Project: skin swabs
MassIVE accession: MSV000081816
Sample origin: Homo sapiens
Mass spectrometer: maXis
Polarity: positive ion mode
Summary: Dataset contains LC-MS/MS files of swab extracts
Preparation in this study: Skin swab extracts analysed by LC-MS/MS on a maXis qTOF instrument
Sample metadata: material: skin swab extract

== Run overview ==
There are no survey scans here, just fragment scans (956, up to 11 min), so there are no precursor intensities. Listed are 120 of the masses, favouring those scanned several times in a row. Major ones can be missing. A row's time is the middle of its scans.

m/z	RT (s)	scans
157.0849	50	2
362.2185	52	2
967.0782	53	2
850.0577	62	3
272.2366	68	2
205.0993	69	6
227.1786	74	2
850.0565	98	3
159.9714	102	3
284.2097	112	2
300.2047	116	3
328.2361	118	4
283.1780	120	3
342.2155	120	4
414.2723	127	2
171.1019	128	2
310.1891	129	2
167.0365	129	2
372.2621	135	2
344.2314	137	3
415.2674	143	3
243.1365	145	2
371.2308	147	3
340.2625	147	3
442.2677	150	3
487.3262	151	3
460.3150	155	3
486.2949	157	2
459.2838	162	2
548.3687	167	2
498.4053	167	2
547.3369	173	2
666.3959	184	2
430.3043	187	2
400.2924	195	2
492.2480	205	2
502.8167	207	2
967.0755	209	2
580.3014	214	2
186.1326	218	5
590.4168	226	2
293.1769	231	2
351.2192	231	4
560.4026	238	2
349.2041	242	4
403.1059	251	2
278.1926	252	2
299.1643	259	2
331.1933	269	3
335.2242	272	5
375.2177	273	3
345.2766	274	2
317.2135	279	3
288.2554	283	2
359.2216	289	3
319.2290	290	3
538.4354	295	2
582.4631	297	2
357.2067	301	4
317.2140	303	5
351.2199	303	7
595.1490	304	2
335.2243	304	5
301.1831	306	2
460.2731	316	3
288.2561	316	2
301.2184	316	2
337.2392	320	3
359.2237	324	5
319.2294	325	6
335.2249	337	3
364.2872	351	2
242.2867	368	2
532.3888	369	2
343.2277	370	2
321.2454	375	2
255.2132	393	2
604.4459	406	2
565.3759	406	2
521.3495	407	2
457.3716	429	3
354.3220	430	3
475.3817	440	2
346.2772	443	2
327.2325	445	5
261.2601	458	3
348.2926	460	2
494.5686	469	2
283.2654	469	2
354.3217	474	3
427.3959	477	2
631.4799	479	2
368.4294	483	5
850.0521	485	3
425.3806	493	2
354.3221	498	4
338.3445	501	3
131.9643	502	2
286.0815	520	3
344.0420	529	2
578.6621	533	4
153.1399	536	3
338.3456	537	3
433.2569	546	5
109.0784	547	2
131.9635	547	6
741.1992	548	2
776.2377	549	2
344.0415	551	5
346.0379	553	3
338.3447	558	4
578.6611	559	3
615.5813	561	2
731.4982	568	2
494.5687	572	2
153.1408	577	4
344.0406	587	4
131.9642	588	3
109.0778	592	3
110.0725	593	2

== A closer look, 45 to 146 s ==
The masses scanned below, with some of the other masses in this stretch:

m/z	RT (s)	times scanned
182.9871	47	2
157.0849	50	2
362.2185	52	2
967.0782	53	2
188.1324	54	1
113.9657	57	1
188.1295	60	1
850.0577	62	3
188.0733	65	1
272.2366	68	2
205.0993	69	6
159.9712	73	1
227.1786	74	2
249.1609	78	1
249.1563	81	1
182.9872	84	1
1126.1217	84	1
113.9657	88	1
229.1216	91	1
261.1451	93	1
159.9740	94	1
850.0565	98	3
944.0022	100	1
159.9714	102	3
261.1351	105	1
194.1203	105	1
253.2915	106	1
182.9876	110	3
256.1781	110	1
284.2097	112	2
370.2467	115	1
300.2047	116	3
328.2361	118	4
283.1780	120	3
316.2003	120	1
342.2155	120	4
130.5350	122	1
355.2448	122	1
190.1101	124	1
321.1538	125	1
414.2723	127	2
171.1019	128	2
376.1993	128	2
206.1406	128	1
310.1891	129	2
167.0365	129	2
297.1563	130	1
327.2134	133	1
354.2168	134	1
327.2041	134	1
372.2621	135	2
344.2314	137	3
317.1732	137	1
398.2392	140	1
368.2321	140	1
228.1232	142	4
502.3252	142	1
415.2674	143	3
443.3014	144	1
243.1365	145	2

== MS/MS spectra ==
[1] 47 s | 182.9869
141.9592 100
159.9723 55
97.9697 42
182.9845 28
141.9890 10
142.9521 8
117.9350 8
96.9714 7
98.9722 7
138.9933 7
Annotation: Reads as inorganic or metal-containing ion.

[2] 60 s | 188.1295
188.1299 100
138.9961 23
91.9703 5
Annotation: Best ion formula, uncertain: C9H18NO3+. This scan alone may not settle the call.

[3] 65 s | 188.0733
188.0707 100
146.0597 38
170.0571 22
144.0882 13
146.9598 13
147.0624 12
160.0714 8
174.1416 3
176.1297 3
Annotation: Probably not a sample metabolite as such: calcium adduct ion, CaC8H15NNa+.

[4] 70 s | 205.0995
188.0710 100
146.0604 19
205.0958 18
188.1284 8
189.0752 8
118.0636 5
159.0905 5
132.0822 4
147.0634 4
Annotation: [M+H]+ of C11H12N2O2, probably Tryptophan, NC(Cc1c[nH]c2ccccc12)C(=O)O. Class: Indoles and derivatives.
Ranked candidates for C11H12N2O2 [M+H]+:
- Tryptophan, NC(Cc1c[nH]c2ccccc12)C(=O)O: 0.82
- none of these: 0.18

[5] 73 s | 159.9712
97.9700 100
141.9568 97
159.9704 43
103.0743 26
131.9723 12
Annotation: Reads as inorganic or metal-containing ion.

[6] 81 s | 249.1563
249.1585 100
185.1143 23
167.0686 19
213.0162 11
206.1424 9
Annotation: Best ion formula, uncertain: C12H22N2NaO2+. Another ion of the same compound would help confirm this.

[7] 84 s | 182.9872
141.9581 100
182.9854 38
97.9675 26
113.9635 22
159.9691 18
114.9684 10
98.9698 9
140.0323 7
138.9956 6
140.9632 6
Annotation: Reads as inorganic or metal-containing ion.

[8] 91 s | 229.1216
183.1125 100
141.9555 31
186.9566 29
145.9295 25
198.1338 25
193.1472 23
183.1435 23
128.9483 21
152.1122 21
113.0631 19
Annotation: Best ion formula, uncertain: C15H17O2+. This scan alone may not settle the call. Much of the strong signal is not assigned to this ion.

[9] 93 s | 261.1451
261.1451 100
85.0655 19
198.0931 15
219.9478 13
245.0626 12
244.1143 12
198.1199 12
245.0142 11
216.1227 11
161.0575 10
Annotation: Precursor loses CH3NO to 216.1227. Composition C11H21N2O5+; not identified further. This scan alone may not settle the call.

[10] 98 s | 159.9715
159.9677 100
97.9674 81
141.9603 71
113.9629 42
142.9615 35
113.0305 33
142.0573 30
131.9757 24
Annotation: Reads as inorganic or metal-containing ion.

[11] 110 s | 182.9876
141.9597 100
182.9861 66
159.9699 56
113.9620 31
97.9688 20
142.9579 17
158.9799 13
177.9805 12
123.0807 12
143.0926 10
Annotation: Reads as inorganic or metal-containing ion.

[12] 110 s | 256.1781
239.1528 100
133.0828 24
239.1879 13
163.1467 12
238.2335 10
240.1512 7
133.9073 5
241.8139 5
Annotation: Precursor loses NH3 to 239.1528. Best ion formula, uncertain: C10H26NO6+. This scan alone may not settle the call.

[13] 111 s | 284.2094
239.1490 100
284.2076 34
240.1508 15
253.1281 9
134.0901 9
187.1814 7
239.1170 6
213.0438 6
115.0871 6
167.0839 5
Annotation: C12H30NO6+; most likely C12H26O6 as [M+NH4]+. No structure assigned. Class: Organooxygen compounds. This scan alone may not settle the call.
Ranked candidates for C12H26O6 [M+NH4]+:
- 3,6,9,12,15-Pentaoxaheptadecan-1-ol, CCOCCOCCOCCOCCOCCO: 0.44
- none of these: 0.56

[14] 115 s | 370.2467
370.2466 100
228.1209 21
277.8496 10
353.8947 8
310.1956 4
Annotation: Best ion formula, uncertain: C16H36NO8+. This scan alone may not settle the call.

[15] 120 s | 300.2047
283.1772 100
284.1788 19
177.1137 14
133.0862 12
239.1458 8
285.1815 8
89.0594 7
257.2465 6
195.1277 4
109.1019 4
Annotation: Precursor loses NH3 to 283.1772. Best ion formula, uncertain: C12H30NO7+. Another ion of the same compound would help confirm this.

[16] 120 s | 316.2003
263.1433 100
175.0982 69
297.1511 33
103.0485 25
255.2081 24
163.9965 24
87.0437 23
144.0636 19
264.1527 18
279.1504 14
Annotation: Fragments with one fitting formula: 103.0485 C3H7N2O2+, 87.0437 C4H7O2+. No confident formula. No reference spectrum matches.

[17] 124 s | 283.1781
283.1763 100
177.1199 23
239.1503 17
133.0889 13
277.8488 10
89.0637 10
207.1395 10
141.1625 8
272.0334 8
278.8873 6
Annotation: Composition C12H27O7+; not identified further. This scan alone may not settle the call.

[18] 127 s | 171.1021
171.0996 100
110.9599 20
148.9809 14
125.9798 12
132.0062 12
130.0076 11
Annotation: Best ion formula, uncertain: C9H15O3+. May be an in-source fragment.

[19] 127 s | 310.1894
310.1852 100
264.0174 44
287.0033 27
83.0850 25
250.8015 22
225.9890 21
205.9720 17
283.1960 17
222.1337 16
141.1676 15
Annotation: Best ion formula, uncertain: C13H28NO7+. This scan alone may not settle the call. Much of the strong signal is not assigned to this ion.

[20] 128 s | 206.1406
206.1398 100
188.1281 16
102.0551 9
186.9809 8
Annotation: [M+H]+ of C9H19NO4; a weak lead is Dexpanthenol, CC(C)(CO)C(O)C(=O)NCCCO or something close to it. This scan alone may not settle the call.
Ranked candidates for C9H19NO4 [M+H]+:
- Dexpanthenol, CC(C)(CO)C(O)C(=O)NCCCO: 0.40
- CC(NCCCCCC(=O)O)C(O)O: 0.12
- CCCC(O)C1NC(CO)C(O)C1O: 0.04
- none of these: 0.44

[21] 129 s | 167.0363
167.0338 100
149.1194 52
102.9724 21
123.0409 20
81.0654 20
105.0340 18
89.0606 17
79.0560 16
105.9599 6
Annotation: Fragments with one fitting formula: 89.0606 C4H9O2+, 79.0560 C6H7+. Possible markers: 89.0606 (polyethylene glycol unit). No confident formula. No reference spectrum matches.

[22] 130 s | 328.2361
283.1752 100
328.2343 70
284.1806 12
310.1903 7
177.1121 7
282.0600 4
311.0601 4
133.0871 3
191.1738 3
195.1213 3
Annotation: Tentatively CCOCCOCCOCCOCCOCCOCCO (C14H30O7, [M+NH4]+). Class: Organooxygen compounds. This scan alone may not settle the call.
Ranked candidates for C14H30O7 [M+NH4]+:
- CCOCCOCCOCCOCCOCCOCCO: 0.51
- none of these: 0.49

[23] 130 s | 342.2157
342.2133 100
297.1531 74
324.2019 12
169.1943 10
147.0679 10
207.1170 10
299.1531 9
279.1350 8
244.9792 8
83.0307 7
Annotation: Fragments with one fitting formula: 169.1943 C12H25+. Ranked ion formulas (unconfirmed): C14H32NO8+ 0.09. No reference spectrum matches.

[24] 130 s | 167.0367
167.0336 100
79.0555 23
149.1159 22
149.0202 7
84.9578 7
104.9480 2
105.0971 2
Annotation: C8H7O4+; most likely C8H6O4 as [M+H]+. No structure assigned.

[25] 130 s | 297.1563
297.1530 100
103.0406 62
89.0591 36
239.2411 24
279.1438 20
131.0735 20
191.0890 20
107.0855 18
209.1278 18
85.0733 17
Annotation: Precursor loses H2O to 279.1438. Fragments with one fitting formula: 89.0591 C4H9O2+. Possible markers: 89.0591 (polyethylene glycol unit). No confident formula. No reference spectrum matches.

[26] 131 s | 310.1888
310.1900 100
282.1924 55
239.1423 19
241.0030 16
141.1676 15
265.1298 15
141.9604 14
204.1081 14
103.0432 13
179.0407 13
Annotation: Precursor loses CO to 282.1924, C2H7N to 265.1298. No confident formula. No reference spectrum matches.

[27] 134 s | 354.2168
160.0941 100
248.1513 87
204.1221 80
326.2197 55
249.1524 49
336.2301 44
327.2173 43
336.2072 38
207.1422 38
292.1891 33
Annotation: Precursor loses H2O to 336.2072, CO to 326.2197. No confident formula. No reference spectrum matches.

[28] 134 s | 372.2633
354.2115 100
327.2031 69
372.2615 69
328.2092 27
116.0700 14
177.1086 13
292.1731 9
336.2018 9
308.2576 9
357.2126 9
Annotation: Precursor loses C2H7N to 327.2031. Fragments with one fitting formula: 116.0700 C5H10NO2+. No confident formula. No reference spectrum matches.

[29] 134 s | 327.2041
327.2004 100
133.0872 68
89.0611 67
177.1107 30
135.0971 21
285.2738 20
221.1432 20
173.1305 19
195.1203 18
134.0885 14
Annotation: [M+H]+ of C14H30O8, probably heptaethylene glycol, OCCOCCOCCOCCOCCOCCOCCO.
Ranked candidates for C14H30O8 [M+H]+:
- heptaethylene glycol, OCCOCCOCCOCCOCCOCCOCCO: 0.84
- none of these: 0.16

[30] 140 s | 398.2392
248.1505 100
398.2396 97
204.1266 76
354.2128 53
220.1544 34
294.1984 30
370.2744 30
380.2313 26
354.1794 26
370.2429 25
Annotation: Precursor loses H2O to 380.2313, CO to 370.2429. C17H36NO9+; most likely C17H35NO9 as [M+H]+. No structure assigned. This scan alone may not settle the call.
Ranked candidates for C17H35NO9 [M+H]+:
- O=CN(CCOCCOCCOCCO)CCOCCOCCOCCO (in silico): 0.10
- none of these: 0.90

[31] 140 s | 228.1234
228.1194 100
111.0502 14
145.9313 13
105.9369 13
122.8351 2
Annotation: Best ion formula, uncertain: C9H19NNaO4+. Another ion of the same compound would help confirm this.

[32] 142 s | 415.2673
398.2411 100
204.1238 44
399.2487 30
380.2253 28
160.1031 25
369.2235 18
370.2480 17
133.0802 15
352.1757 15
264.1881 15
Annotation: Appears at about the same time as scan 30, and together they fit one molecule, C17H35NO9, as [M+H]+ there and [M+NH4]+ here. The ion is then C17H39N2O9+.

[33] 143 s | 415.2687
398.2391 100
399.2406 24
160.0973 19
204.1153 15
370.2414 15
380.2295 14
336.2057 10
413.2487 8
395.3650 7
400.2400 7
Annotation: Elutes with scan 30, and together they fit one molecule, C17H35NO9, as [M+H]+ there and [M+NH4]+ here. The ion is then C17H39N2O9+.

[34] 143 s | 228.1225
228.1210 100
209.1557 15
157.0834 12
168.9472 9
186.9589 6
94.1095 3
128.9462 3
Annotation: Best ion formula, uncertain: C9H19NNaO4+. Another ion of the same compound would help confirm this.

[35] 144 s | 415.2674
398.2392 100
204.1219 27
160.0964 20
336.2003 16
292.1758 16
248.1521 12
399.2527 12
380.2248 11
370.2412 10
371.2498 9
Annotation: Comes out with scan 30, and together they fit one molecule, C17H35NO9, as [M+H]+ there and [M+NH4]+ here. That would make the ion C17H39N2O9+.

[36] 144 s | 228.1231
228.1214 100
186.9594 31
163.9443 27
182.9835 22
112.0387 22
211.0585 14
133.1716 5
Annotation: Best ion formula, uncertain: C9H19NNaO4+. Another ion of the same compound would help confirm this.

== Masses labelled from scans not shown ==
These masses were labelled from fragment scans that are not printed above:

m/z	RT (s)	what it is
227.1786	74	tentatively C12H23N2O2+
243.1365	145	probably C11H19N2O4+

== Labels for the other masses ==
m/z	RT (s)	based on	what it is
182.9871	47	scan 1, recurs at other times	probably an inorganic or metal-containing ion (perhaps background, or a peak's tail)
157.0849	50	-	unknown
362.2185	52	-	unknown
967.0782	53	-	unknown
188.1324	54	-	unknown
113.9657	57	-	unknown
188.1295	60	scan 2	tentatively C9H18NO3+
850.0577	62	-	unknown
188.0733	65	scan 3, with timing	probably [M+H-NH3]+ of the molecule that gives 205.0993 (likely Tryptophan)
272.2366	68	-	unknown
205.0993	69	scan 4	likely Tryptophan, C11H12N2O2 [M+H]+
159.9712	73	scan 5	probably an inorganic or metal-containing ion
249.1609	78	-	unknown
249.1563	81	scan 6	tentatively C12H22N2NaO2+
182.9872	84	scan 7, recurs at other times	probably an inorganic or metal-containing ion (perhaps background, or a peak's tail)
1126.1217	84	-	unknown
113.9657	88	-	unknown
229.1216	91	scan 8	tentatively C15H17O2+ (the spectrum may be mixed)
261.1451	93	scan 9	probably C11H21N2O5+
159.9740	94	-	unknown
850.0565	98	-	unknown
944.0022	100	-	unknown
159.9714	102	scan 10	probably an inorganic or metal-containing ion
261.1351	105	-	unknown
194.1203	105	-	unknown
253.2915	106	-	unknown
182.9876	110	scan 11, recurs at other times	probably an inorganic or metal-containing ion (perhaps background, or a peak's tail)
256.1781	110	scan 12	tentatively C10H26NO6+
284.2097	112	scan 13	probably C12H26O6 [M+NH4]+, in a PEG-type series, so probably a contaminant
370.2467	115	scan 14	tentatively C16H36NO8+
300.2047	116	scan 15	tentatively C12H30NO7+
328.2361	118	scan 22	tentatively CCOCCOCCOCCOCCOCCOCCO, C14H30O7 [M+NH4]+, usually a lab contaminant
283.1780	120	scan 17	probably C12H27O7+, in a PEG-type series, so probably a contaminant
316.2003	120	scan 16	unknown
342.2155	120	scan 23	unknown
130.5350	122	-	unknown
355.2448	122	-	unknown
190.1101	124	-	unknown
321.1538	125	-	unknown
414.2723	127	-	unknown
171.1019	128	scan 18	tentatively C9H15O3+
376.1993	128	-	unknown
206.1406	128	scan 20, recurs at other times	tentatively Dexpanthenol or an isomer, C9H19NO4 [M+H]+ (perhaps background, or a peak's tail)
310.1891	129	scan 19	tentatively C13H28NO7+ (the spectrum may be mixed)
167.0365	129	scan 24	probably C8H6O4 [M+H]+
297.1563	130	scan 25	unknown
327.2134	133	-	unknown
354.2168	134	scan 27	unknown
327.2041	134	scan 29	likely heptaethylene glycol, C14H30O8 [M+H]+, usually a lab contaminant
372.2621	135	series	likely a PEG-type polymer or detergent, one of a series with steps of C2H4O
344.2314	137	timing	probably [M+NH4]+ of the molecule that gives 327.2041 (likely heptaethylene glycol), usually a lab contaminant
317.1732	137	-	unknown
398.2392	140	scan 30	probably C17H35NO9 [M+H]+
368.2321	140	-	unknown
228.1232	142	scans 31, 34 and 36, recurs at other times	tentatively C9H19NNaO4+ (perhaps background, or a peak's tail)
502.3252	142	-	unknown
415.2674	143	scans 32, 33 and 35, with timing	probably [M+NH4]+ of the molecule that gives 398.2392 (C17H35NO9)
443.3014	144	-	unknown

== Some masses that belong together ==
- At 69 s, 2 masses probably come from one molecule, likely Tryptophan (C11H12N2O2): 205.0993 [M+H]+ and 188.0733 [M+H-NH3]+.
- At 134 s, 2 masses probably come from one molecule, likely heptaethylene glycol (C14H30O8), usually a lab contaminant: 327.2041 [M+H]+ and 344.2314 [M+NH4]+.
- At 140 s, 2 masses probably come from one molecule, C17H35NO9: 398.2392 [M+H]+ and 415.2674 [M+NH4]+.